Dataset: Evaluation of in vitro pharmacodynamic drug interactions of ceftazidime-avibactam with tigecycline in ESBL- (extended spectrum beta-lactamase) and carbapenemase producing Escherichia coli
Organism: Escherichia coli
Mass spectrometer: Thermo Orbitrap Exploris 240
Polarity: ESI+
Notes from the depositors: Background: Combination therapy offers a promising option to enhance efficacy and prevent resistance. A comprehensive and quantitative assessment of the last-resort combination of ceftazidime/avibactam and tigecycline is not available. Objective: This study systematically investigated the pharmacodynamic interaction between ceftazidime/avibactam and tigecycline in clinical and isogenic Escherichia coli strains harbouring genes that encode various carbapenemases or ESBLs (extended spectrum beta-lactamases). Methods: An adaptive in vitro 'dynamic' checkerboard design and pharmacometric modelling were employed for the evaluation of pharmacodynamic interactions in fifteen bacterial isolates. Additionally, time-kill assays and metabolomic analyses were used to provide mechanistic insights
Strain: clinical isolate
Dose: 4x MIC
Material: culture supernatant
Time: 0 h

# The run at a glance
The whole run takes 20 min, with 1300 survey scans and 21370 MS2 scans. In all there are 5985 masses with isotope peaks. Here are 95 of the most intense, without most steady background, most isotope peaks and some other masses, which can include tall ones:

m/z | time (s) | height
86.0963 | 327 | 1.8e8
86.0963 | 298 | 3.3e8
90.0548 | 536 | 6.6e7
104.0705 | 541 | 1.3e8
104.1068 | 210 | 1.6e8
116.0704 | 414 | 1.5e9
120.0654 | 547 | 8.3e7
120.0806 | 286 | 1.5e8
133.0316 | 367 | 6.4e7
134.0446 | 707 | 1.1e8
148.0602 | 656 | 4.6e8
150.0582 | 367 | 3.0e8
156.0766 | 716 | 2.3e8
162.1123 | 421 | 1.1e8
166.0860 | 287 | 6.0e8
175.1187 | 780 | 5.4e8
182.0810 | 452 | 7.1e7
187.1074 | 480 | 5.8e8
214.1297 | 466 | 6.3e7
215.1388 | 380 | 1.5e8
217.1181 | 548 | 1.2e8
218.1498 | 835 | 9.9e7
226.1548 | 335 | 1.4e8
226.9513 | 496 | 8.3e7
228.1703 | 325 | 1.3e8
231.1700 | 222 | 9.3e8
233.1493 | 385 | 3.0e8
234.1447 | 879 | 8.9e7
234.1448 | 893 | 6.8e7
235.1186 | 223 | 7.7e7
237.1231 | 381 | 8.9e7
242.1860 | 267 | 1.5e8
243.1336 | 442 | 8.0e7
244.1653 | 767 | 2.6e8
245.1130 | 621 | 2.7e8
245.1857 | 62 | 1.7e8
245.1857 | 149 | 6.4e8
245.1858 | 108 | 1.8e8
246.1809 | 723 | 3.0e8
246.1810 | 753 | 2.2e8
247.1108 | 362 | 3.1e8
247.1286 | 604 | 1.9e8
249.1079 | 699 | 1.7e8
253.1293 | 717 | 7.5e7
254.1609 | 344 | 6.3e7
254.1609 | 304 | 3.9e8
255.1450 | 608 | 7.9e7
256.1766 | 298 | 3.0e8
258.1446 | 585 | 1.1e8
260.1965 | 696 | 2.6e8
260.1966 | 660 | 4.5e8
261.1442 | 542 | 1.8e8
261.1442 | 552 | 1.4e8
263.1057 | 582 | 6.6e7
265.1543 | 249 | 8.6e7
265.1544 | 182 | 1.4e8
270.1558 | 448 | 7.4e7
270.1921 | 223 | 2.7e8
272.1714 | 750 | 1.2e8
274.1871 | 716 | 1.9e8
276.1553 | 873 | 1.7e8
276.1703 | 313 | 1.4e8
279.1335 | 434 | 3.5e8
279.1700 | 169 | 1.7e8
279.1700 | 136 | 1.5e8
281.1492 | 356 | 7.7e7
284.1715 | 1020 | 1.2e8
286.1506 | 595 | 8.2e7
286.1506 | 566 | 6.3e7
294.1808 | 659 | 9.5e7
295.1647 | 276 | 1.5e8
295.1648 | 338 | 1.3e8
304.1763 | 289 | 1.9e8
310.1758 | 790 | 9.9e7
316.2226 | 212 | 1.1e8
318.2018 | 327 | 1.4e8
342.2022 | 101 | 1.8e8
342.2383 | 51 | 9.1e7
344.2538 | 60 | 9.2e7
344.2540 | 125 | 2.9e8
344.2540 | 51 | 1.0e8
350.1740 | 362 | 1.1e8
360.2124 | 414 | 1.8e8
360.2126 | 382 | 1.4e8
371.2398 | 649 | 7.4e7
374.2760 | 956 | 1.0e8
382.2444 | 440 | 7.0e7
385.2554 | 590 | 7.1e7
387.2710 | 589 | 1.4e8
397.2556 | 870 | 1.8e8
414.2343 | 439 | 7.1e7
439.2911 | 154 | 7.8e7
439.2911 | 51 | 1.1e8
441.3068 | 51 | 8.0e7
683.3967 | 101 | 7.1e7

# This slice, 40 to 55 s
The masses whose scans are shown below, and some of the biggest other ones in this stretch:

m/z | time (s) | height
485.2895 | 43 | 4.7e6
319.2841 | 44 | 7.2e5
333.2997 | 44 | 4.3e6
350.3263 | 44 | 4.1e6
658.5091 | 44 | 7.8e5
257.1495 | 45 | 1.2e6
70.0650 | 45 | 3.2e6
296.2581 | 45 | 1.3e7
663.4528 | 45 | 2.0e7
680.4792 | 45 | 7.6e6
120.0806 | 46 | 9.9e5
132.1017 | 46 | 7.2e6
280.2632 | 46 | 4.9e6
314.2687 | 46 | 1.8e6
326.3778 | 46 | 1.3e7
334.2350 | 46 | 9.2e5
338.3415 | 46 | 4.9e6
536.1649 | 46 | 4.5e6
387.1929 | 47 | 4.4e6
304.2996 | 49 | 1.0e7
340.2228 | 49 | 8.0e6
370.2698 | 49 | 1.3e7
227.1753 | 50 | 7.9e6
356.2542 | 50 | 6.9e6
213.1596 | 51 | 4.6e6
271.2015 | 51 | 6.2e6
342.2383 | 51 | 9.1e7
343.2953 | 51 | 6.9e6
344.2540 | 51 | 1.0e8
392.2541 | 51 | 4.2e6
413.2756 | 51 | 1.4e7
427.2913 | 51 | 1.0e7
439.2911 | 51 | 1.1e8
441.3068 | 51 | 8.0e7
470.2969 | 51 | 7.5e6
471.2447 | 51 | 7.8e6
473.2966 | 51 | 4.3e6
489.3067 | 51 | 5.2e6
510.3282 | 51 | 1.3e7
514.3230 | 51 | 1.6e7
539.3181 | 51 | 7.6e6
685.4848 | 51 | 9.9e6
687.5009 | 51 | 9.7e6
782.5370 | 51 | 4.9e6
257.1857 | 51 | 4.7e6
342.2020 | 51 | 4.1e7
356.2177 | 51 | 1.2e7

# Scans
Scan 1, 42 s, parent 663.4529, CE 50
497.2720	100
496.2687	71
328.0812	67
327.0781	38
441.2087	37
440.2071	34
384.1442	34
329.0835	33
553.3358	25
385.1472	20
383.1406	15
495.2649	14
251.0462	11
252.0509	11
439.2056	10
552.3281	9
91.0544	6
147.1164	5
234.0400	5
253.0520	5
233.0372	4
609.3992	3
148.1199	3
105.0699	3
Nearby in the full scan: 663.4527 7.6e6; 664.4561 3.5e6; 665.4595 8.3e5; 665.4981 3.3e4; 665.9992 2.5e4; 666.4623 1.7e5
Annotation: Likely formula C42H63O4P ([M+H]+, ion C42H64O4P+). Much of the strong signal is not assigned to this ion.

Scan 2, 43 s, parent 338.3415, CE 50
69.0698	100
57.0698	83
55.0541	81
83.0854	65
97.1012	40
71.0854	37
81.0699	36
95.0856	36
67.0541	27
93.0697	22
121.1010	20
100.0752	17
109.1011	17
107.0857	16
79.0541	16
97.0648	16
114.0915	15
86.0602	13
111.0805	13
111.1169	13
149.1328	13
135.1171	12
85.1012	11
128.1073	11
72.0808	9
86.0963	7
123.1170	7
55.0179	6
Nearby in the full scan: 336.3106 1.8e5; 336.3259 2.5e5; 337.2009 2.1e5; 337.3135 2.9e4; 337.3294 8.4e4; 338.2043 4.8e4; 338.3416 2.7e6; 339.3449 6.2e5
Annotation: [M+H]+ of FA 22:1 amide, C22H43NO; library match, given at the level the spectrum supports. Double-bond position and branching are not determined. Compound class: fatty acid amide.
Peak formulas, by exact mass:
55.0541 = C4H7+
57.0698 = C4H9+
67.0541 = C5H7+
69.0698 = C5H9+
71.0854 = C5H11+
81.0699 = C6H9+
83.0854 = C6H11+
85.1012 = C6H13+
86.0602 = C4H8NO+
93.0697 = C7H9+
95.0856 = C7H11+
97.0648 = C6H9O+
97.1012 = C7H13+
100.0752 = C5H10NO+
107.0857 = C8H11+
109.1011 = C8H13+
111.0805 = C7H11O+
111.1169 = C8H15+
114.0915 = C6H12NO+
121.1010 = C9H13+
123.1170 = C9H15+
128.1073 = C7H14NO+
135.1171 = C10H15+
149.1328 = C11H17+

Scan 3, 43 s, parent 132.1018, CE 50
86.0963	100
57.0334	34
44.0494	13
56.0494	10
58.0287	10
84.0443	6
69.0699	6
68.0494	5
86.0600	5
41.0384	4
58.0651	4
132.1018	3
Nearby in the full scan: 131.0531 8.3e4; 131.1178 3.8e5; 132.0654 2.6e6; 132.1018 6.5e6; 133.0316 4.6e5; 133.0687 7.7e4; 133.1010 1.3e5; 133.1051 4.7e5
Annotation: [M+H]+ of C6H13NO2; probably Leucine, CC(C)CC(N)C(=O)O or a near isomer. Confidence 0.83. Class: Carboxylic acids and derivatives.
Peak formulas, by exact mass:
41.0384 = C3H5+ (C3H9NO2 lost)
44.0494 = C2H6N+ (C4H8O2 lost)
56.0494 = C3H6N+ (C3H8O2 lost)
57.0334 = C3H5O+ (C3H9NO lost)
58.0287 = C2H4NO+ (C4H10O lost)
58.0651 = C3H8N+ (C3H6O2 lost)
68.0494 = C4H6N+
69.0699 = C5H9+ (CH5NO2 lost)
84.0443 = C4H6NO+
86.0600 = C4H8NO+ (C2H6O lost)
86.0963 = C5H12N+ (CH2O2 lost)
132.1018 = precursor

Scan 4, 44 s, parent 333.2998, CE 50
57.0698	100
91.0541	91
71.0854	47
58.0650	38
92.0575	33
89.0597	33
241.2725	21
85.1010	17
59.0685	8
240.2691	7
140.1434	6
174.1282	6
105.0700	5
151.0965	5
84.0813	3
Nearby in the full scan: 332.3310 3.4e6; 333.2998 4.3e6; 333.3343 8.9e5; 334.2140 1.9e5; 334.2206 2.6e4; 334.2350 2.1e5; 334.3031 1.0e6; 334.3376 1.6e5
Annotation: [M+H]+ of C19H40O4; a weak lead is 2-[2-(2-tridecoxyethoxy)ethoxy]ethanol, CCCCCCCCCCCCCOCCOCCOCCO or something close to it. Confidence 0.55. Class: Organooxygen compounds.
Peak formulas, by exact mass:
57.0698 = C4H9+
71.0854 = C5H11+
85.1010 = C6H13+
91.0541 = C7H7+
105.0700 = C8H9+
151.0965 = C6H15O4+

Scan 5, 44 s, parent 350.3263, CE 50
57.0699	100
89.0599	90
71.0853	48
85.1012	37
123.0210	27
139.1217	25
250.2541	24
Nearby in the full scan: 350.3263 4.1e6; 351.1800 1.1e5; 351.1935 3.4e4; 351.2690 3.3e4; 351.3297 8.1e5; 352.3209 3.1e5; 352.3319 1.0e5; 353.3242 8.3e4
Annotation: Appears at about the same time as scan 4, and together they fit one molecule, C19H40O4, as [M+H]+ there and [M+NH4]+ here. So this ion is probably C19H44NO4+.
Peak formulas, by exact mass:
57.0699 = C4H9+
71.0853 = C5H11+
85.1012 = C6H13+
Ranked candidates for C19H40O4 [M+NH4]+:
2-[2-(2-tridecoxyethoxy)ethoxy]ethanol, CCCCCCCCCCCCCOCCOCCOCCO 0.46
2-[2-[2-(11-methyldodecoxy)ethoxy]ethoxy]ethanol, CC(C)CCCCCCCCCCOCCOCCOCCO 0.07
other 0.47

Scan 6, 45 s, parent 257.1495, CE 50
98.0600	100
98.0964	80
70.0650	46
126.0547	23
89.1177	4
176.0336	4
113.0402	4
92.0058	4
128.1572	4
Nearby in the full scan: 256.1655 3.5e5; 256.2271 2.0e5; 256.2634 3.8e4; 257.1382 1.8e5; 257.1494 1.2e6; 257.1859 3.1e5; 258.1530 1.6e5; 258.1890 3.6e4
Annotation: Ion formula C12H21N2O4+; adduct and structure open. Confidence 0.90. Class: Carboxylic acids and derivatives.
Peak formulas, by exact mass:
70.0650 = C4H8N+
98.0600 = C5H8NO+
98.0964 = C6H12N+
126.0547 = C6H8NO2+
Ranked candidates for C12H20N2O4 [M+H]+:
CCC(C)C(NC(=O)C1CCCN1C=O)C(=O)O (in silico) 0.06
CC(C)CC(NC(=O)C1CCCN1C=O)C(=O)O (in silico) 0.04
other 0.90

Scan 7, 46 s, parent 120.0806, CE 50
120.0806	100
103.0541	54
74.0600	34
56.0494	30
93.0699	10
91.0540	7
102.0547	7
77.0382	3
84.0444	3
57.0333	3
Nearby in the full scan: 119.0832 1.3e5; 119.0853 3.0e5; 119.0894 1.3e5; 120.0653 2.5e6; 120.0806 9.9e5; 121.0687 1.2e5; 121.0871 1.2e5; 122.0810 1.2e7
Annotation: Ion formula C8H10N+; adduct and structure open. May be an in-source fragment. Confidence 1.00.
Peak formulas, by exact mass:
56.0494 = C3H6N+ (C5H4 lost)
77.0382 = C6H5+ (C2H5N lost)
91.0540 = C7H7+ (CH3N lost)
93.0699 = C7H9+ (HCN lost)
103.0541 = C8H7+ (NH3 lost)
120.0806 = precursor

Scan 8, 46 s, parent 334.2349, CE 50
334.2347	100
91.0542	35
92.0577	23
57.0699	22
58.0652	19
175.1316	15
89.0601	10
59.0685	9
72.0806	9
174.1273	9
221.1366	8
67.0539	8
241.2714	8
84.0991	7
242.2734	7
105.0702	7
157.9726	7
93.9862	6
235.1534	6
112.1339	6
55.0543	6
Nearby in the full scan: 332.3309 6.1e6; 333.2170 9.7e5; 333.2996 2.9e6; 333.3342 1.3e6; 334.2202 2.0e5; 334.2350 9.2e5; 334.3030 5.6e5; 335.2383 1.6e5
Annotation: Tentative composition C18H33NNaO3+. Confidence 0.53. The spectrum may be mixed.
Peak formulas, by exact mass:
55.0543 = C4H7+
57.0699 = C4H9+
58.0652 = C3H8N+
67.0539 = C5H7+
72.0806 = C4H10N+
91.0542 = C7H7+
105.0702 = C8H9+
174.1273 = C12H16N+
334.2347 = precursor

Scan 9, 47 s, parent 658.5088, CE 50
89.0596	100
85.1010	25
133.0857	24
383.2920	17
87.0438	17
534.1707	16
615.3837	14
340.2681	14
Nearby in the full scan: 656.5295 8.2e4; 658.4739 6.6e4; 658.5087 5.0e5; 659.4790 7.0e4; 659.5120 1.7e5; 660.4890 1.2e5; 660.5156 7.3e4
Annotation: Likely formula C33H68O11 ([M+NH4]+, ion C33H72NO11+). Confidence 0.91. Class: Organooxygen compounds.
Peak formulas, by exact mass:
85.1010 = C6H13+
87.0438 = C4H7O2+
89.0596 = C4H9O2+
133.0857 = C6H13O3+
Ranked candidates for C33H68O11 [M+NH4]+:
C13-Alcohol-10-ethoxylate, CCCCCCCCCCCCCOCCOCCOCCOCCOCCOCCOCCOCCOCCOCCO 0.45
CC(C)CCCCCCCCCCOCCOCCOCCOCCOCCOCCOCCOCCOCCOCCO 0.07
other 0.48

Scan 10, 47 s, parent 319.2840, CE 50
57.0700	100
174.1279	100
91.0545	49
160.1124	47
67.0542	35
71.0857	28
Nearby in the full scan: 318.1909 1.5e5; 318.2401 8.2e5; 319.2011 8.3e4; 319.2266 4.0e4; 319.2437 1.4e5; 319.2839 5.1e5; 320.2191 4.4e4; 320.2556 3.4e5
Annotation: Tentative composition C18H39O4+. Confidence 0.51.
Peak formulas, by exact mass:
57.0700 = C4H9+
67.0542 = C5H7+
71.0857 = C5H11+
91.0545 = C7H7+
Ranked candidates for C18H38O4 [M+H]+:
Triethylene Glycol Monododecyl Ether, CCCCCCCCCCCCOCCOCCOCCO 0.20
other 0.80

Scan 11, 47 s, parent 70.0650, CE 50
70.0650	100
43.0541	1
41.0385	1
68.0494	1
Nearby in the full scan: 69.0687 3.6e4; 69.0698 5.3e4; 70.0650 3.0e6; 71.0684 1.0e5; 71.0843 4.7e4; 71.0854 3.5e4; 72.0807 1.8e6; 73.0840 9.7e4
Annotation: Ion formula C4H8N+; adduct and structure open. Confidence 0.99.
Peak formulas, by exact mass:
41.0385 = C3H5+ (CH3N lost)
43.0541 = C3H7+ (HCN lost)
70.0650 = precursor

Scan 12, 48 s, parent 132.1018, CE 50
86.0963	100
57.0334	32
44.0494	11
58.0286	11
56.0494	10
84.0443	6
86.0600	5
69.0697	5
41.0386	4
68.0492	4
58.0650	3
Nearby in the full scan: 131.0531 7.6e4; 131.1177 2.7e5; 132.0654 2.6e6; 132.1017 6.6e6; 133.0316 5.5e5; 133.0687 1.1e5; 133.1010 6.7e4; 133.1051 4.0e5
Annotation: Ion formula C6H14NO2+; adduct and structure open. Confidence 1.00. Class: Carboxylic acids and derivatives.
Peak formulas, by exact mass:
41.0386 = C3H5+ (C3H9NO2 lost)
44.0494 = C2H6N+ (C4H8O2 lost)
56.0494 = C3H6N+ (C3H8O2 lost)
57.0334 = C3H5O+ (C3H9NO lost)
58.0286 = C2H4NO+ (C4H10O lost)
68.0492 = C4H6N+
69.0697 = C5H9+ (CH5NO2 lost)
84.0443 = C4H6NO+
86.0600 = C4H8NO+ (C2H6O lost)
86.0963 = C5H12N+ (CH2O2 lost)

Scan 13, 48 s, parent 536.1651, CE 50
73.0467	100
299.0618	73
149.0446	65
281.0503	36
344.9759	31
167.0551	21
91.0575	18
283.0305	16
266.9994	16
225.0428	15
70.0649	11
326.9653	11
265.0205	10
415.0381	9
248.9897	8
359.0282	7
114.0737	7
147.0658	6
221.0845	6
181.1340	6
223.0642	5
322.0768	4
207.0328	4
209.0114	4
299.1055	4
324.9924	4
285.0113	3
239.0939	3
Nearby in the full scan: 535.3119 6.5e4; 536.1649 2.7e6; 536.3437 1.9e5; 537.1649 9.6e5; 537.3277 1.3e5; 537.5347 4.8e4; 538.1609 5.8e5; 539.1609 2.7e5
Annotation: By mass alone: 149.0446 C5H9O5+, 70.0649 C4H8N+.

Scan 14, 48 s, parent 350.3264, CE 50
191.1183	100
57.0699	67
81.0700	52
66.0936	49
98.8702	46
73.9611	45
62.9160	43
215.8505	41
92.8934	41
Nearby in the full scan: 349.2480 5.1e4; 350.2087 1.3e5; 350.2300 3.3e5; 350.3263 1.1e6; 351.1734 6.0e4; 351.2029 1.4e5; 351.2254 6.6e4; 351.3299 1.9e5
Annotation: Comes out with scan 4, and together they fit one molecule, C19H40O4, as [M+H]+ there and [M+NH4]+ here. That would make the ion C19H44NO4+.

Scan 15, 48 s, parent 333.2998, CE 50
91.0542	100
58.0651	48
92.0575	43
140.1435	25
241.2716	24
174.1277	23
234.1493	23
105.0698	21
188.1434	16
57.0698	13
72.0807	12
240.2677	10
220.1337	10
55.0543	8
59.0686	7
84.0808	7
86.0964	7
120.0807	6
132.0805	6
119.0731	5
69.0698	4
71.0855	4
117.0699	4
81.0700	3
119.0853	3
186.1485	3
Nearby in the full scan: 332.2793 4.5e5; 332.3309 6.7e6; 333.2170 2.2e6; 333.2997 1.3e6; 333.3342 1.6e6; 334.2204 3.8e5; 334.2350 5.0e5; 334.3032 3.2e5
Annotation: Ion formula C19H41O4+; adduct and structure open. This scan alone may not settle the call. The spectrum may be mixed.

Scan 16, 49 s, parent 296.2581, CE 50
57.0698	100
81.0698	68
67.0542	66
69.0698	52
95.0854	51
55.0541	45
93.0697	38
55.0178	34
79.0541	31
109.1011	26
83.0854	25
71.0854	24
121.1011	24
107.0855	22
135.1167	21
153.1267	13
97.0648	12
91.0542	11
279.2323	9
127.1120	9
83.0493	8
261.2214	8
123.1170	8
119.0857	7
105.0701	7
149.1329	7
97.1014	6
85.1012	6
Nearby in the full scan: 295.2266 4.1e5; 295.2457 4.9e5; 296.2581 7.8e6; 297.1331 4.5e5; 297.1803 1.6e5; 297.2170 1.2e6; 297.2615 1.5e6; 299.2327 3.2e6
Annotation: Ion formula C18H34NO2+; adduct and structure open. Confidence 1.00.
Peak formulas, by exact mass:
55.0178 = C3H3O+
55.0541 = C4H7+
57.0698 = C4H9+
67.0542 = C5H7+
69.0698 = C5H9+
71.0854 = C5H11+
79.0541 = C6H7+
81.0698 = C6H9+
83.0493 = C5H7O+
83.0854 = C6H11+
85.1012 = C6H13+
91.0542 = C7H7+
93.0697 = C7H9+
95.0854 = C7H11+
97.0648 = C6H9O+
97.1014 = C7H13+
105.0701 = C8H9+
107.0855 = C8H11+
109.1011 = C8H13+
119.0857 = C9H11+
121.1011 = C9H13+
123.1170 = C9H15+
127.1120 = C8H15O+
135.1167 = C10H15+
149.1329 = C11H17+
153.1267 = C10H17O+
261.2214 = C18H29O+ (H2O + NH3 lost)
279.2323 = C18H31O2+ (NH3 lost)

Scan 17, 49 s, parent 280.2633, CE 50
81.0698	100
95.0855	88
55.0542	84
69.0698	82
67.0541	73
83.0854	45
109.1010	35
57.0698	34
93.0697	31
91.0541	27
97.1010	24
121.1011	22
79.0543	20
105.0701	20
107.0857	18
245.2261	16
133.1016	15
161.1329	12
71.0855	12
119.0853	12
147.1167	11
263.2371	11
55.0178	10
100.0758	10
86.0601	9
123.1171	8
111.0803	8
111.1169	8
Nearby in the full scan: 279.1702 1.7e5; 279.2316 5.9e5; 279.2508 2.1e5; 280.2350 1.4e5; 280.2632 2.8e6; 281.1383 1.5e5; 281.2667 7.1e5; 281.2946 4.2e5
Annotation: Ion formula C18H34NO+; adduct and structure open. Confidence 1.00. Class: Fatty Acyls.
Peak formulas, by exact mass:
55.0178 = C3H3O+
55.0542 = C4H7+
57.0698 = C4H9+
67.0541 = C5H7+
69.0698 = C5H9+
71.0855 = C5H11+
79.0543 = C6H7+
81.0698 = C6H9+
83.0854 = C6H11+
86.0601 = C4H8NO+
91.0541 = C7H7+
93.0697 = C7H9+
95.0855 = C7H11+
97.1010 = C7H13+
100.0758 = C5H10NO+
105.0701 = C8H9+
107.0857 = C8H11+
109.1010 = C8H13+
111.0803 = C7H11O+
111.1169 = C8H15+
119.0853 = C9H11+
121.1011 = C9H13+
123.1171 = C9H15+
133.1016 = C10H13+
147.1167 = C11H15+
245.2261 = C18H29+ (H2O + NH3 lost)
263.2371 = C18H31O+ (NH3 lost)

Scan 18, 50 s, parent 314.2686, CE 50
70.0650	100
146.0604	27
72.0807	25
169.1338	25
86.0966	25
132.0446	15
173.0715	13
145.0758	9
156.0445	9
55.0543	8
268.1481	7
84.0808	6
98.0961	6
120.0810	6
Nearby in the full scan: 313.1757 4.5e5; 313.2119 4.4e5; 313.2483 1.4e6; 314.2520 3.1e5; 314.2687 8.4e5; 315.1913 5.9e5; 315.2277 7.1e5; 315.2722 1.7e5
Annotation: Ion formula C18H36NO3+; adduct and structure open. Confidence 0.97.
Peak formulas, by exact mass:
55.0543 = C4H7+
70.0650 = C4H8N+
72.0807 = C4H10N+
84.0808 = C5H10N+
86.0966 = C5H12N+
98.0961 = C6H12N+
120.0810 = C8H10N+

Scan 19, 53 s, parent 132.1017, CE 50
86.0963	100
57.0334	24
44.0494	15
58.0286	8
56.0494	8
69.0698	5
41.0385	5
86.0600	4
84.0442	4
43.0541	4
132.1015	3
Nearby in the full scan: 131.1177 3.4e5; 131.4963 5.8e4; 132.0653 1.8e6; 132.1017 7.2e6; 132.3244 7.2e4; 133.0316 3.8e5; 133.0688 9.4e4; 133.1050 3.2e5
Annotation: Tentative: Leucine (C6H13NO2, [M+H]+), CC(C)CC(N)C(=O)O, or a close isomer. Alternative with the same formula: Norleucine (CCCCC(N)C(=O)O). (Organic acids and derivatives / Carboxylic acids and derivatives).
Peak formulas, by exact mass:
41.0385 = C3H5+ (C3H9NO2 lost)
43.0541 = C3H7+ (C3H7NO2 lost)
44.0494 = C2H6N+ (C4H8O2 lost)
69.0698 = C5H9+ (CH5NO2 lost)
86.0963 = C5H12N+ (CH2O2 lost)
132.1015 = precursor

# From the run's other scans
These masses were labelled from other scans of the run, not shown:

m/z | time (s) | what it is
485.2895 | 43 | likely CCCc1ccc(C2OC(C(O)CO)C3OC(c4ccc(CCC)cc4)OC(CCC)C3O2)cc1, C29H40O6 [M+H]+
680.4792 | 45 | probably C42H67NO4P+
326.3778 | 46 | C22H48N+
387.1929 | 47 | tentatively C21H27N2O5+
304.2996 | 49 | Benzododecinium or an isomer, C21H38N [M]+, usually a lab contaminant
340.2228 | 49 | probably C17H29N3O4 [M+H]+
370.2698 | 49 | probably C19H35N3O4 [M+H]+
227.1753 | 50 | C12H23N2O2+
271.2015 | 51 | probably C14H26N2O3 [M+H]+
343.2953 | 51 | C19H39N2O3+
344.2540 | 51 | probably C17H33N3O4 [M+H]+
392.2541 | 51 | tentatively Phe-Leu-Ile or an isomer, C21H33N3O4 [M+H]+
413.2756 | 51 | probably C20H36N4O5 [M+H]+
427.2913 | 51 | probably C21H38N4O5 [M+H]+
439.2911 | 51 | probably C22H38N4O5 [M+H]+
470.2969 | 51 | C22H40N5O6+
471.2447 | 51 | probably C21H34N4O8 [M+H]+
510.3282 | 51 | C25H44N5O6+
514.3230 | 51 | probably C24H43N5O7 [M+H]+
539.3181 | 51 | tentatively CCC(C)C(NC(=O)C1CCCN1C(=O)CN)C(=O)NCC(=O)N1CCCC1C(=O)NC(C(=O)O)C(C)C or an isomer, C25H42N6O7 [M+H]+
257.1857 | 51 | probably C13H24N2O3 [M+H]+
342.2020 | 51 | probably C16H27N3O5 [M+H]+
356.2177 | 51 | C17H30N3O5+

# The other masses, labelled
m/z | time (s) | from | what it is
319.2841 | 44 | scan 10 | tentatively C18H39O4+
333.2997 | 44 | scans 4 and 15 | tentatively 2-[2-(2-tridecoxyethoxy)ethoxy]ethanol or an isomer, C19H40O4 [M+H]+, usually a lab contaminant
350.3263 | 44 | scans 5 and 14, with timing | probably [M+NH4]+ of the molecule that gives 333.2997 (tentatively 2-[2-(2-tridecoxyethoxy)ethoxy]ethanol or an isomer), usually a lab contaminant
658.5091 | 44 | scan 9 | probably C33H68O11 [M+NH4]+
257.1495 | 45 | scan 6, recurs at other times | C12H21N2O4+ (perhaps background, or a peak's tail)
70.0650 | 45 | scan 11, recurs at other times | C4H8N+ (perhaps background, or a peak's tail)
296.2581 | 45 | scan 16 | C18H34NO2+
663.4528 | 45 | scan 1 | probably C42H63O4P [M+H]+ (the spectrum may be mixed)
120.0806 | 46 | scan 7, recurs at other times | C8H10N+ (perhaps background, or a peak's tail)
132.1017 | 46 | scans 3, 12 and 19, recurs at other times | likely Leucine or an isomer, C6H13NO2 [M+H]+ (perhaps background, or a peak's tail)
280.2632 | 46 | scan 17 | C18H34NO+
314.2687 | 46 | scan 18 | C18H36NO3+
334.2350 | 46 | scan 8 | tentatively C18H33NNaO3+ (the spectrum may be mixed)
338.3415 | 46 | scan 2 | putatively FA 22:1 amide, C22H43NO [M+H]+, usually a lab contaminant
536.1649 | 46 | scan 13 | unknown
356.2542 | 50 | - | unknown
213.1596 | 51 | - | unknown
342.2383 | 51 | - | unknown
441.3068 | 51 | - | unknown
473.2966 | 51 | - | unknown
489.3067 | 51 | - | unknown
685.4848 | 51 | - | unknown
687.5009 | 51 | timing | probably [2M+H]+ of the molecule that gives 344.2540 (C17H33N3O4)
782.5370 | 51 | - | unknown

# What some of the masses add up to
- At 44 s, 2 masses probably come from one molecule, tentatively 2-[2-(2-tridecoxyethoxy)ethoxy]ethanol or an isomer (C19H40O4), usually a lab contaminant: 333.2997 [M+H]+ and 350.3263 [M+NH4]+.
- At 51 s, 2 masses probably come from one molecule, C17H33N3O4: 344.2540 [M+H]+ and 687.5009 [2M+H]+.